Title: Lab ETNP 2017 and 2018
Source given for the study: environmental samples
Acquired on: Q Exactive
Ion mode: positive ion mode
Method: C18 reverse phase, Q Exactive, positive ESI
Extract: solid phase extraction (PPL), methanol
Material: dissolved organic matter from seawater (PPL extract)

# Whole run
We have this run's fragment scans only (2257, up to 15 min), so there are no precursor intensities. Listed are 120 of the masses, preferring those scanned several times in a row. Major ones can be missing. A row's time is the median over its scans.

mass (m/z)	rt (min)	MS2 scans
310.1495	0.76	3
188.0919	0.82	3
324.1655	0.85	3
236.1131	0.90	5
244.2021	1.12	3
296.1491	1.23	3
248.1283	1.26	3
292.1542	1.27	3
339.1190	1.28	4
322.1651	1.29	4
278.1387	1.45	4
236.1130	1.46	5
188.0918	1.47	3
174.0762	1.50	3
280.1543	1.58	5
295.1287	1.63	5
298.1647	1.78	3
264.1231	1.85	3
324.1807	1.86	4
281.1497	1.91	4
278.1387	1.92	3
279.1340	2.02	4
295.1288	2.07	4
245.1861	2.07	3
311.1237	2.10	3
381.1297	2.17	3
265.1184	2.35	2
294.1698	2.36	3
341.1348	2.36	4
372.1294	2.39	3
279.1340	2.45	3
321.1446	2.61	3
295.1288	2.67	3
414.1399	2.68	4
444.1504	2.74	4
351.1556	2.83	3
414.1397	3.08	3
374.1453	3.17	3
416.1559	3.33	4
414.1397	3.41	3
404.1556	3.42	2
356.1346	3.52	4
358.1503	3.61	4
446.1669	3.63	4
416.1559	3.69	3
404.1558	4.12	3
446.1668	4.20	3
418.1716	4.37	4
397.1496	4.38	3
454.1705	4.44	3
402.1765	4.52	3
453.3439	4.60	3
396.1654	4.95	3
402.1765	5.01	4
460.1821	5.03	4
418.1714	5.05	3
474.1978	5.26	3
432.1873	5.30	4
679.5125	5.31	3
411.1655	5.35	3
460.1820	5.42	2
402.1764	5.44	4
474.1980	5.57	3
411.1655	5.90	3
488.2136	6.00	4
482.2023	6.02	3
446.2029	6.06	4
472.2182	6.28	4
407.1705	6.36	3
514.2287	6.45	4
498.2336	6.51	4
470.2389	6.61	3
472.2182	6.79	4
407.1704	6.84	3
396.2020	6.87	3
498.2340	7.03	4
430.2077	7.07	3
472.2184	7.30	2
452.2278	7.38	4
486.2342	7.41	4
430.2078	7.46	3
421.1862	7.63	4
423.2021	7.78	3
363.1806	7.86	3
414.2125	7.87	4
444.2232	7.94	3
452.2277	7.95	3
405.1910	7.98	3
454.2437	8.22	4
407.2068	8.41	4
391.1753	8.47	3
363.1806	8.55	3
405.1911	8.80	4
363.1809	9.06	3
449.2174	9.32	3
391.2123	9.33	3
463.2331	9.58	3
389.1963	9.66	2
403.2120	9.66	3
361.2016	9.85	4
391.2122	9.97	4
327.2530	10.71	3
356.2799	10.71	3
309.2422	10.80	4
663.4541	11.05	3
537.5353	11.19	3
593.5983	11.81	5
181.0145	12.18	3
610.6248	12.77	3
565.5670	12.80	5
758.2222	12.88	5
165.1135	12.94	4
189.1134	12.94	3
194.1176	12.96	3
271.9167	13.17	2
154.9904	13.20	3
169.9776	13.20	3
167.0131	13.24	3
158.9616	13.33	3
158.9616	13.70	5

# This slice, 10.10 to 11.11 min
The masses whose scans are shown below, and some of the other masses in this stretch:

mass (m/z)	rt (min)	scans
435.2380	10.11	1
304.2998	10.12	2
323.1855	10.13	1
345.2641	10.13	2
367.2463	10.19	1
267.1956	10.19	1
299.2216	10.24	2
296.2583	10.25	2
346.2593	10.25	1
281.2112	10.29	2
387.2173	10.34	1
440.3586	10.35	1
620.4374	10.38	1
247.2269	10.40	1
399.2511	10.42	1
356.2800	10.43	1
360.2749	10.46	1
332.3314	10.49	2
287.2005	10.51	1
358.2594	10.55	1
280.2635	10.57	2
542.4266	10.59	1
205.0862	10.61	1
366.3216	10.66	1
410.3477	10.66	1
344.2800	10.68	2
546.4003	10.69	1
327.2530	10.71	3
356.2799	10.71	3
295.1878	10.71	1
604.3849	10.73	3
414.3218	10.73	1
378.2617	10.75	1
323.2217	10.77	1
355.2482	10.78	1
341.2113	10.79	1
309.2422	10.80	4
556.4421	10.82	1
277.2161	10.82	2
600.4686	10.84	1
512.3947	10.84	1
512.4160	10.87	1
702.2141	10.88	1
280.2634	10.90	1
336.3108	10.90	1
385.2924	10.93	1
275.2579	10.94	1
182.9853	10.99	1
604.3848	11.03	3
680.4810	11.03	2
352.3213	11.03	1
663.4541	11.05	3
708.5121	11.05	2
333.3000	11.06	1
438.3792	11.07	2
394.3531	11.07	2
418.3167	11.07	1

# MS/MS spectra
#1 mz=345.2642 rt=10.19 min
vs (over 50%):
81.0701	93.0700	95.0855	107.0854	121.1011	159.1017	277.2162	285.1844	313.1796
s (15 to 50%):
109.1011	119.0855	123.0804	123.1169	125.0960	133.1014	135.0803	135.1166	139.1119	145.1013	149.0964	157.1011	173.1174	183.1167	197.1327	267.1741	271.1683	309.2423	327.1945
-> Ion C19H37O5+, likely [M+H]+ of C19H36O5; structure open.
Peaks: 81.0701 C6H9+ | 93.0700 C7H9+ | 95.0855 C7H11+ | 107.0854 C8H11+ | 109.1011 C8H13+ | 119.0855 C9H11+ | 121.1011 C9H13+ | 123.0804 C8H11O+ | 123.1169 C9H15+ | 125.0960 C8H13O+ | 133.1014 C10H13+ | 135.0803 C9H11O+ | 135.1166 C10H15+ | 139.1119 C9H15O+ | 145.1013 C11H13+ | 149.0964 C10H13O+ | 157.1011 C12H13+ | 159.1017 C8H15O3+ | 173.1174 C9H17O3+ | 183.1167 C14H15+ | 277.2162 C18H29O2+ | 309.2423 C19H33O3+ (2 H2O lost)

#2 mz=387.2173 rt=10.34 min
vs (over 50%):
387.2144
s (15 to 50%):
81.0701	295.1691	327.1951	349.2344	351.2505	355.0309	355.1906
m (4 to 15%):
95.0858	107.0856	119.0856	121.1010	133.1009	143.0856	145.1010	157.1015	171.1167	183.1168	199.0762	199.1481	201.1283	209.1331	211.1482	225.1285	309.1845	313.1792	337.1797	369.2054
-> Neutral losses: H2O to 369.2054, CH4O to 355.1906, C2H4O2 to 327.1951. By mass alone: 171.1167 C13H15+, 157.1015 C12H13+, 145.1010 C11H13+, 143.0856 C11H11+, 133.1009 C10H13+, 121.1010 C9H13+, 119.0856 C9H11+, 107.0856 C8H11+, 95.0858 C7H11+, 81.0701 C6H9+. No formula scored well. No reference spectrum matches.

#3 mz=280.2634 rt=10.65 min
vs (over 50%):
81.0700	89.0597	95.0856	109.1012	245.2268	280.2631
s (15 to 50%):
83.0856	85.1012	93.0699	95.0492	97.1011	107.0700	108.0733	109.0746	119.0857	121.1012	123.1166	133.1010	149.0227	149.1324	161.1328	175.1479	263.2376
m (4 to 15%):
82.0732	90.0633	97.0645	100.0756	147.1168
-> Probably FA 18:2 amide, C18H33NO, as [M+H]+.
Peaks: 81.0700 C6H9+ | 83.0856 C6H11+ | 85.1012 C6H13+ | 93.0699 C7H9+ | 95.0492 C6H7O+ | 95.0856 C7H11+ | 97.0645 C6H9O+ | 97.1011 C7H13+ | 100.0756 C5H10NO+ | 109.1012 C8H13+ | 119.0857 C9H11+ | 121.1012 C9H13+ | 123.1166 C9H15+ | 133.1010 C10H13+ | 147.1168 C11H15+ | 149.1324 C11H17+ | 245.2268 C18H29+ (H2O + NH3 lost) | 263.2376 C18H31O+ (NH3 lost) | 280.2631 precursor

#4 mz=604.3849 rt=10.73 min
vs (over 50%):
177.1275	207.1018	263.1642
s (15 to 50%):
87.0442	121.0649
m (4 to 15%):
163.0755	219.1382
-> Likely Cc1cc(CCC(=O)OCCOCCOCCOC(=O)CCc2cc(C)c(O)c(C(C)(C)C)c2)cc(C(C)(C)C)c1O (C34H50O8, [M+NH4]+). Class: Benzene and substituted derivatives.
Peaks: 87.0442 C4H7O2+ | 121.0649 C8H9O+ | 163.0755 C10H11O2+ | 177.1275 C12H17O+ (piece *Cc1cc(C)c(O)c(C(C)(C)C)c1) | 207.1018 C12H15O3+ | 219.1382 C14H19O2+ (piece *C(=O)CCc1cc(C)c(O)c(C(C)(C)C)c1) | 263.1642 C16H23O3+ (piece *CCOC(=O)CCc1cc(C)c(O)c(C(C)(C)C)c1)
Candidates for C34H50O8 [M+NH4]+, with the chance of each: Cc1cc(CCC(=O)OCCOCCOCCOC(=O)CCc2cc(C)c(O)c(C(C)(C)C)c2)cc(C(C)(C)C)c1O: 85% | something else: 15%

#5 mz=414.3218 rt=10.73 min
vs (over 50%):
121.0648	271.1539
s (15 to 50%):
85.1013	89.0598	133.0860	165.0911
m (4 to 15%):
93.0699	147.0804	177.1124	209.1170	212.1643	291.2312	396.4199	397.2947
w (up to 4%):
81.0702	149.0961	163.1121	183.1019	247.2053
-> Ion C23H44NO5+, likely [M+NH4]+ of C23H40O5; structure open.
Peaks: 85.1013 C6H13+ | 93.0699 C7H9+ | 121.0648 C8H9O+ | 147.0804 C10H11O+ | 165.0911 C10H13O2+ | 209.1170 C12H17O3+ | 212.1643 C12H22NO2+ | 271.1539 C14H23O5+ | 397.2947 C23H41O5+ (NH3 lost)

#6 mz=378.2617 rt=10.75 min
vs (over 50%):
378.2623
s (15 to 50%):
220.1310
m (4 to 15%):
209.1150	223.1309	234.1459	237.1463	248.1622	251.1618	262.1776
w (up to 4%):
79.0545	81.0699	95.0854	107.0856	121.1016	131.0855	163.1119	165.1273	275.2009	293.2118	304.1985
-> Tentative composition C20H37NNaO4+.
Peaks: 79.0545 C6H7+ | 81.0699 C6H9+ | 121.1016 C9H13+ | 209.1150 C10H18NaO3+ | 220.1310 C11H19NNaO2+ | 223.1309 C11H20NaO3+ | 234.1459 C12H21NNaO2+ | 237.1463 C12H22NaO3+ | 248.1622 C13H23NNaO2+ | 251.1618 C13H24NaO3+ | 262.1776 C14H25NNaO2+ | 275.2009 C18H27O2+ | 293.2118 C18H29O3+ | 378.2623 precursor

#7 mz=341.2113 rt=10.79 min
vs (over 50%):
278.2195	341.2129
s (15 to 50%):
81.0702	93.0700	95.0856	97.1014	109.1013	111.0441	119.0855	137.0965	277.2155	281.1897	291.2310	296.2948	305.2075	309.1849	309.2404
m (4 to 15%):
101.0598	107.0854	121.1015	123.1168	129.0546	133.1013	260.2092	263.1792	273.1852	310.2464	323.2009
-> Tentative composition C22H29O3+.
Peaks: 81.0702 C6H9+ | 93.0700 C7H9+ | 95.0856 C7H11+ | 97.1014 C7H13+ | 101.0598 C5H9O2+ | 107.0854 C8H11+ | 109.1013 C8H13+ | 111.0441 C6H7O2+ | 119.0855 C9H11+ | 121.1015 C9H13+ | 123.1168 C9H15+ | 129.0546 C6H9O3+ | 133.1013 C10H13+ | 137.0965 C9H13O+ | 263.1792 C20H23+ (C2H6O3 lost) | 273.1852 C18H25O2+ (C4H4O lost) | 281.1897 C20H25O+ (C2H4O2 lost) | 309.1849 C21H25O2+ (CH4O lost) | 323.2009 C22H27O2+ (H2O lost) | 341.2129 precursor

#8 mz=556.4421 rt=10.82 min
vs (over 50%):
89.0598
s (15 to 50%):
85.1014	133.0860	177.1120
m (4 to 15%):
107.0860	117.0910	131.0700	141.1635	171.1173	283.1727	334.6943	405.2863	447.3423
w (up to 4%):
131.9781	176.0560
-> Tentatively Octaethylene glycol monododecyl ether, CCCCCCCCCCCCOCCOCCOCCOCCOCCOCCOCCOCCO or a related isomer (C28H58O9, [M+NH4]+). Class: Organooxygen compounds.
Peaks: 85.1014 C6H13+ | 89.0598 C4H9O2+ | 107.0860 C8H11+ | 117.0910 C6H13O2+ | 131.0700 C6H11O3+ | 133.0860 C6H13O3+ | 141.1635 C10H21+ | 171.1173 C13H15+ | 177.1120 C8H17O4+

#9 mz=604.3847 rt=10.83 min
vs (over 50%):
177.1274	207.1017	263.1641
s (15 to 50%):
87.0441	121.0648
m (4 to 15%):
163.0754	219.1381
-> Likely Cc1cc(CCC(=O)OCCOCCOCCOC(=O)CCc2cc(C)c(O)c(C(C)(C)C)c2)cc(C(C)(C)C)c1O (C34H50O8, [M+NH4]+). Class: Benzene and substituted derivatives.
Peaks: 87.0441 C4H7O2+ | 121.0648 C8H9O+ | 163.0754 C10H11O2+ | 177.1274 C12H17O+ (piece *Cc1cc(C)c(O)c(C(C)(C)C)c1) | 207.1017 C12H15O3+ | 219.1381 C14H19O2+ (piece *C(=O)CCc1cc(C)c(O)c(C(C)(C)C)c1) | 263.1641 C16H23O3+ (piece *CCOC(=O)CCc1cc(C)c(O)c(C(C)(C)C)c1)
Candidates for C34H50O8 [M+NH4]+, with the chance of each: Cc1cc(CCC(=O)OCCOCCOCCOC(=O)CCc2cc(C)c(O)c(C(C)(C)C)c2)cc(C(C)(C)C)c1O: 85% | something else: 15%

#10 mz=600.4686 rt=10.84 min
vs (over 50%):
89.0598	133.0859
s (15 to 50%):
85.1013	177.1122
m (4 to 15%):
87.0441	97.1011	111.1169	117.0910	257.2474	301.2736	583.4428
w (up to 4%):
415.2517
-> Tentatively CCCCCCCCCCOCC(C)OCC(C)OCCOCCOCCOCCOCCOCCOCCO or a related isomer (C30H62O10, [M+NH4]+). Class: Organooxygen compounds.
Peaks: 85.1013 C6H13+ | 87.0441 C4H7O2+ | 89.0598 C4H9O2+ | 97.1011 C7H13+ | 111.1169 C8H15+ | 117.0910 C6H13O2+ | 133.0859 C6H13O3+ | 177.1122 C8H17O4+ | 257.2474 C16H33O2+ | 301.2736 C18H37O3+ | 583.4428 C30H63O10+ (NH3 lost)

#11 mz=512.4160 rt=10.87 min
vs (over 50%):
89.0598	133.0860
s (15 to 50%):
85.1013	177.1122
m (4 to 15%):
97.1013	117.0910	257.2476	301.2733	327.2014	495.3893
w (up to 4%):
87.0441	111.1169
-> Likely Dodecylheptaglycol, CCCCCCCCCCCCOCCOCCOCCOCCOCCOCCOCCO or a close isomer (C26H54O8, [M+NH4]+). Class: Organooxygen compounds.
Peaks: 85.1013 C6H13+ | 89.0598 C4H9O2+ | 97.1013 C7H13+ | 117.0910 C6H13O2+ | 133.0860 C6H13O3+ | 177.1122 C8H17O4+ | 257.2476 C16H33O2+ | 327.2014 C14H31O8+ | 495.3893 C26H55O8+ (NH3 lost)

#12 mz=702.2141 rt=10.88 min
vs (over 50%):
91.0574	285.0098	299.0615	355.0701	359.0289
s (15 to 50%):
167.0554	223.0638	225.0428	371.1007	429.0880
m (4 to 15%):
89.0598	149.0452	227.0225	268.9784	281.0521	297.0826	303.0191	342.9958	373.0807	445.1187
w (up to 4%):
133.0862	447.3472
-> Reads as siloxane background ion.

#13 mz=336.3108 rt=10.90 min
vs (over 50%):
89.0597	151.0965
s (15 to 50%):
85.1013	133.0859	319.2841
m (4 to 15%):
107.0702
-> Likely Triethylene Glycol Monododecyl Ether, CCCCCCCCCCCCOCCOCCOCCO or a close isomer (C18H38O4, [M+NH4]+). Class: Organooxygen compounds.
Peaks: 85.1013 C6H13+ | 107.0702 C4H11O3+ | 151.0965 C6H15O4+ | 319.2841 C18H39O4+ (NH3 lost)

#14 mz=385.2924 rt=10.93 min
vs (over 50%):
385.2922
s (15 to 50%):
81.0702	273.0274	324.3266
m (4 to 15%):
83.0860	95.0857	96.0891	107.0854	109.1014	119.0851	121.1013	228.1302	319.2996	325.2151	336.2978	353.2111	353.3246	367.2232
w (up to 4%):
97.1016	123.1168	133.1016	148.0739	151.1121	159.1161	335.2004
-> Composition C20H42NaO5+; not identified further. Another ion of the same compound would help confirm this.

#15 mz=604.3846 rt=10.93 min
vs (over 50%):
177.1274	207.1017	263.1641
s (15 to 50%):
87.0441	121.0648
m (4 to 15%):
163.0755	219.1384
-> Likely Cc1cc(CCC(=O)OCCOCCOCCOC(=O)CCc2cc(C)c(O)c(C(C)(C)C)c2)cc(C(C)(C)C)c1O (C34H50O8, [M+NH4]+). Class: Benzene and substituted derivatives.
Peaks: 87.0441 C4H7O2+ | 121.0648 C8H9O+ | 163.0755 C10H11O2+ | 177.1274 C12H17O+ (piece *Cc1cc(C)c(O)c(C(C)(C)C)c1) | 207.1017 C12H15O3+ | 219.1384 C14H19O2+ (piece *C(=O)CCc1cc(C)c(O)c(C(C)(C)C)c1) | 263.1641 C16H23O3+ (piece *CCOC(=O)CCc1cc(C)c(O)c(C(C)(C)C)c1)
Candidates for C34H50O8 [M+NH4]+, with the chance of each: Cc1cc(CCC(=O)OCCOCCOCCOC(=O)CCc2cc(C)c(O)c(C(C)(C)C)c2)cc(C(C)(C)C)c1O: 85% | something else: 15%

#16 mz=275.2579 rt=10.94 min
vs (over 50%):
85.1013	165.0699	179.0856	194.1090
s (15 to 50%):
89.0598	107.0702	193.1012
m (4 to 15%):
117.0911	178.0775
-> By mass alone: 117.0911 C6H13O2+, 107.0702 C4H11O3+, 89.0598 C4H9O2+, 85.1013 C6H13+. No formula scored well. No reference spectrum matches.

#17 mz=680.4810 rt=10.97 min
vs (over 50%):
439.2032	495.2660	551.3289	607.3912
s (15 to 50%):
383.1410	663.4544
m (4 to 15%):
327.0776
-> Likely Tris(2,4-di-tert-butylphenyl)phosphate, CC(C)(C)c1ccc(OP(=O)(Oc2ccc(C(C)(C)C)cc2C(C)(C)C)Oc2ccc(C(C)(C)C)cc2C(C)(C)C)c(C(C)(C)C)c1 (C42H63O4P, [M+NH4]+). Class: Organic phosphoric acids and derivatives.
Peaks: 327.0776 C18H16O4P+ | 383.1410 C22H24O4P+ | 439.2032 C26H32O4P+ | 495.2660 C30H40O4P+ | 551.3289 C34H48O4P+ | 607.3912 C38H56O4P+ (C4H11N lost) | 663.4544 C42H64O4P+ (NH3 lost)
Candidates for C42H63O4P [M+NH4]+, with the chance of each: Tris(2,4-di-tert-butylphenyl)phosphate, CC(C)(C)c1ccc(OP(=O)(Oc2ccc(C(C)(C)C)cc2C(C)(C)C)Oc2ccc(C(C)(C)C)cc2C(C)(C)C)c(C(C)(C)C)c1: 84% | something else: 16%

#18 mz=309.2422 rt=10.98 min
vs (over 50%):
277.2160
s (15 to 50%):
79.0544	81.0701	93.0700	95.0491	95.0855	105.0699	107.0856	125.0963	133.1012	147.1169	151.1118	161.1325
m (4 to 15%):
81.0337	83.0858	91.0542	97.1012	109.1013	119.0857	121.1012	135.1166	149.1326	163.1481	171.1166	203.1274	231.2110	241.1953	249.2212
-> Probably FA 18:3;O methyl ester, C19H32O3, as [M+H]+.
Peaks: 79.0544 C6H7+ | 81.0337 C5H5O+ | 81.0701 C6H9+ | 83.0858 C6H11+ | 91.0542 C7H7+ | 93.0700 C7H9+ | 95.0491 C6H7O+ | 95.0855 C7H11+ | 97.1012 C7H13+ | 105.0699 C8H9+ | 107.0856 C8H11+ | 109.1013 C8H13+ | 119.0857 C9H11+ | 121.1012 C9H13+ | 125.0963 C8H13O+ | 133.1012 C10H13+ | 135.1166 C10H15+ | 147.1169 C11H15+ | 149.1326 C11H17+ | 151.1118 C10H15O+ | 161.1325 C12H17+ | 163.1481 C12H19+ | 231.2110 C17H27+ (C2H6O3 lost) | 241.1953 C18H25+ | 249.2212 C17H29O+ (C2H4O2 lost) | 277.2160 C18H29O2+ (CH4O lost)

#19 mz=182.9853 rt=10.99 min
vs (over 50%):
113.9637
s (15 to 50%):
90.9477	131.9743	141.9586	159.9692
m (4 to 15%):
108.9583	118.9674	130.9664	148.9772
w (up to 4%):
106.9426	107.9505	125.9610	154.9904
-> Reads as iron adduct ion (FeC5H7N2O2+).

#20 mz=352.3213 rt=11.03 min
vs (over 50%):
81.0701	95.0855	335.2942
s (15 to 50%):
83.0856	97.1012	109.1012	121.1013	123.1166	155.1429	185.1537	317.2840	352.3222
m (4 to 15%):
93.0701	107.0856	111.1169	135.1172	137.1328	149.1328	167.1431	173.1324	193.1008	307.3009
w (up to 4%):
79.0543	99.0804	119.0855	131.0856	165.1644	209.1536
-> Tentatively the lipid FA 22:3 (C22H38O2, [M+NH4]+).
Peaks: 81.0701 C6H9+ | 83.0856 C6H11+ | 93.0701 C7H9+ | 95.0855 C7H11+ | 97.1012 C7H13+ | 107.0856 C8H11+ | 109.1012 C8H13+ | 111.1169 C8H15+ | 121.1013 C9H13+ | 123.1166 C9H15+ | 135.1172 C10H15+ | 137.1328 C10H17+ | 149.1328 C11H17+ | 155.1429 C10H19O+ | 167.1431 C11H19O+ | 173.1324 C13H17+ | 185.1537 C11H21O2+ | 307.3009 C21H39O+ (CH3NO lost) | 317.2840 C22H37O+ (H2O + NH3 lost) | 335.2942 C22H39O2+ (NH3 lost) | 352.3222 precursor

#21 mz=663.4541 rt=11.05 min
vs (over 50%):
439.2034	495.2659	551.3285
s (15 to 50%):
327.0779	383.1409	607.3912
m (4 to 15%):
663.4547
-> Comes out with scan 17, and the two masses fit one molecule, C42H63O4P, as [M+NH4]+ there and [M+H]+ here. Tris(2,4-di-tert-butylphenyl)phosphate, C42H63O4P, [M+H]+, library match (level 2). SMILES CC(C)(C)c1ccc(OP(=O)(Oc2ccc(C(C)(C)C)cc2C(C)(C)C)Oc2ccc(C(C)(C)C)cc2C(C)(C)C)c(C(C)(C)C)c1. Compound class: Organic phosphoric acids and derivatives.
Peaks: 383.1409 C22H24O4P+ | 439.2034 C26H32O4P+ | 495.2659 C30H40O4P+ | 551.3285 C34H48O4P+ | 607.3912 C38H56O4P+ (C4H8 lost) | 663.4547 precursor

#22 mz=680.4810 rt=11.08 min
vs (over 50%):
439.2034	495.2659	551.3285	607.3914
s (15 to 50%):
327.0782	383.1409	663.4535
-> Likely Tris(2,4-di-tert-butylphenyl)phosphate, CC(C)(C)c1ccc(OP(=O)(Oc2ccc(C(C)(C)C)cc2C(C)(C)C)Oc2ccc(C(C)(C)C)cc2C(C)(C)C)c(C(C)(C)C)c1 (C42H63O4P, [M+NH4]+). Class: Organic phosphoric acids and derivatives.
Peaks: 327.0782 C18H16O4P+ | 383.1409 C22H24O4P+ | 439.2034 C26H32O4P+ | 495.2659 C30H40O4P+ | 551.3285 C34H48O4P+ | 607.3914 C38H56O4P+ (C4H11N lost) | 663.4535 C42H64O4P+ (NH3 lost)
Candidates for C42H63O4P [M+NH4]+, with the chance of each: Tris(2,4-di-tert-butylphenyl)phosphate, CC(C)(C)c1ccc(OP(=O)(Oc2ccc(C(C)(C)C)cc2C(C)(C)C)Oc2ccc(C(C)(C)C)cc2C(C)(C)C)c(C(C)(C)C)c1: 84% | something else: 16%

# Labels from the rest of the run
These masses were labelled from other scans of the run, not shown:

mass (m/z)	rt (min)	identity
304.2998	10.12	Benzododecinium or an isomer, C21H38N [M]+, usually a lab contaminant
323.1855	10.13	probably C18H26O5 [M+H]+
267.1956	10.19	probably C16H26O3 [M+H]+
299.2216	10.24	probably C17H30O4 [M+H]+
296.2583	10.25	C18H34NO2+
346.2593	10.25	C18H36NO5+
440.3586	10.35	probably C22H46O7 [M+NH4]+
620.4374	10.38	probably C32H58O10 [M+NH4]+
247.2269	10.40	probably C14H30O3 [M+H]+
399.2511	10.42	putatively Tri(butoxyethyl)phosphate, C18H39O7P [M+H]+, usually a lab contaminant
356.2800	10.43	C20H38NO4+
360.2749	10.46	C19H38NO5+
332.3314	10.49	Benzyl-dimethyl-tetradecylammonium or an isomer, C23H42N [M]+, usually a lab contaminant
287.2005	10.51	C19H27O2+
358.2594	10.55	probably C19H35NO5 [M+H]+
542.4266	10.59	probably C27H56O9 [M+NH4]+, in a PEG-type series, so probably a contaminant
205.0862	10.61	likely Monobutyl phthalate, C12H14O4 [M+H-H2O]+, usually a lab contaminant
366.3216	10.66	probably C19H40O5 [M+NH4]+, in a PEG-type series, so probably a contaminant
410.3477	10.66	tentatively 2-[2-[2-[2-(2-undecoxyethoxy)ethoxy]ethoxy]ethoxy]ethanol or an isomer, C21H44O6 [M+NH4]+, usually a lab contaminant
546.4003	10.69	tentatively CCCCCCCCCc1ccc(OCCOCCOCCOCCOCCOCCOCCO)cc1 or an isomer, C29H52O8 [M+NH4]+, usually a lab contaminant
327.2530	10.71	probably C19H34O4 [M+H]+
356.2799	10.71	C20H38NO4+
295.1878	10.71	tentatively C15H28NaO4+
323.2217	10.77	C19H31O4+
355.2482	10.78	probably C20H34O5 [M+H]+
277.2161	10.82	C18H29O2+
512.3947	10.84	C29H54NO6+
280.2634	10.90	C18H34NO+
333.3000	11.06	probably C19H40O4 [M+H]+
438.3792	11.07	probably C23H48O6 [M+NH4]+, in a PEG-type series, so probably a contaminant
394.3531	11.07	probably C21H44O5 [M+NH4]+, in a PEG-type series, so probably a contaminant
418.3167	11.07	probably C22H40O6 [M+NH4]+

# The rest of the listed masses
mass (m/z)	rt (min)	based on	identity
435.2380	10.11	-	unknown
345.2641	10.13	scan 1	probably C19H36O5 [M+H]+
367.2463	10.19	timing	probably [M+Na]+ of the molecule that gives 345.2641 (C19H36O5)
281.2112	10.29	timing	probably [M+H-H2O]+ of the molecule that gives 299.2216 (C17H30O4)
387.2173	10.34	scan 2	unknown
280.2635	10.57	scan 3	likely FA 18:2 amide, C18H33NO [M+H]+
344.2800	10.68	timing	probably [M+NH4]+ of the molecule that gives 327.2530 (C19H34O4)
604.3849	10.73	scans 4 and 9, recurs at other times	likely Cc1cc(CCC(=O)OCCOCCOCCOC(=O)CCc2cc(C)c(O)c(C(C)(C)C)c2)cc(C(C)(C)C)c1O, C34H50O8 [M+NH4]+, usually a lab contaminant (perhaps background, or a peak's tail)
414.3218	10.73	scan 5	probably C23H40O5 [M+NH4]+
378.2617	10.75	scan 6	tentatively C20H37NNaO4+
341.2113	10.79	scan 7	tentatively C22H29O3+
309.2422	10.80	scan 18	likely FA 18:3;O methyl ester, C19H32O3 [M+H]+
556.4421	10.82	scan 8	tentatively Octaethylene glycol monododecyl ether or an isomer, C28H58O9 [M+NH4]+, usually a lab contaminant
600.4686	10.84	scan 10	tentatively CCCCCCCCCCOCC(C)OCC(C)OCCOCCOCCOCCOCCOCCOCCO or an isomer, C30H62O10 [M+NH4]+, usually a lab contaminant
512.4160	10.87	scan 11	likely Dodecylheptaglycol or an isomer, C26H54O8 [M+NH4]+, usually a lab contaminant
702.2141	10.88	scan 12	probably a siloxane background ion
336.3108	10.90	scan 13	likely Triethylene Glycol Monododecyl Ether or an isomer, C18H38O4 [M+NH4]+, usually a lab contaminant
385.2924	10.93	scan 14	probably C20H42NaO5+
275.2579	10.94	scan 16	unknown
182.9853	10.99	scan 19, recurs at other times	probably an iron adduct ion (perhaps background, or a peak's tail)
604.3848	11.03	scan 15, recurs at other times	likely Cc1cc(CCC(=O)OCCOCCOCCOC(=O)CCc2cc(C)c(O)c(C(C)(C)C)c2)cc(C(C)(C)C)c1O, C34H50O8 [M+NH4]+, usually a lab contaminant (perhaps background, or a peak's tail)
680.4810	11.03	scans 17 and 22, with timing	probably [M+NH4]+ of the molecule that gives 663.4541 (putatively Tris(2,4-di-tert-butylphenyl)phosphate), usually a lab contaminant
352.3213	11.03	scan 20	tentatively FA 22:3, C22H38O2 [M+NH4]+
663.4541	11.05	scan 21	putatively Tris(2,4-di-tert-butylphenyl)phosphate, C42H63O4P [M+H]+, usually a lab contaminant
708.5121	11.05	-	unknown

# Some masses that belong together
- At 10.13 min, 2 masses probably come from one molecule, C19H36O5: 345.2641 [M+H]+ and 367.2463 [M+Na]+.
- At 10.24 min, 2 masses probably come from one molecule, C17H30O4: 299.2216 [M+H]+ and 281.2112 [M+H-H2O]+.
- At 10.71 min, 2 masses probably come from one molecule, C19H34O4: 327.2530 [M+H]+ and 344.2800 [M+NH4]+.
- At 11.05 min, 2 masses probably come from one molecule, putatively Tris(2,4-di-tert-butylphenyl)phosphate (C42H63O4P), usually a lab contaminant: 663.4541 [M+H]+ and 680.4810 [M+NH4]+.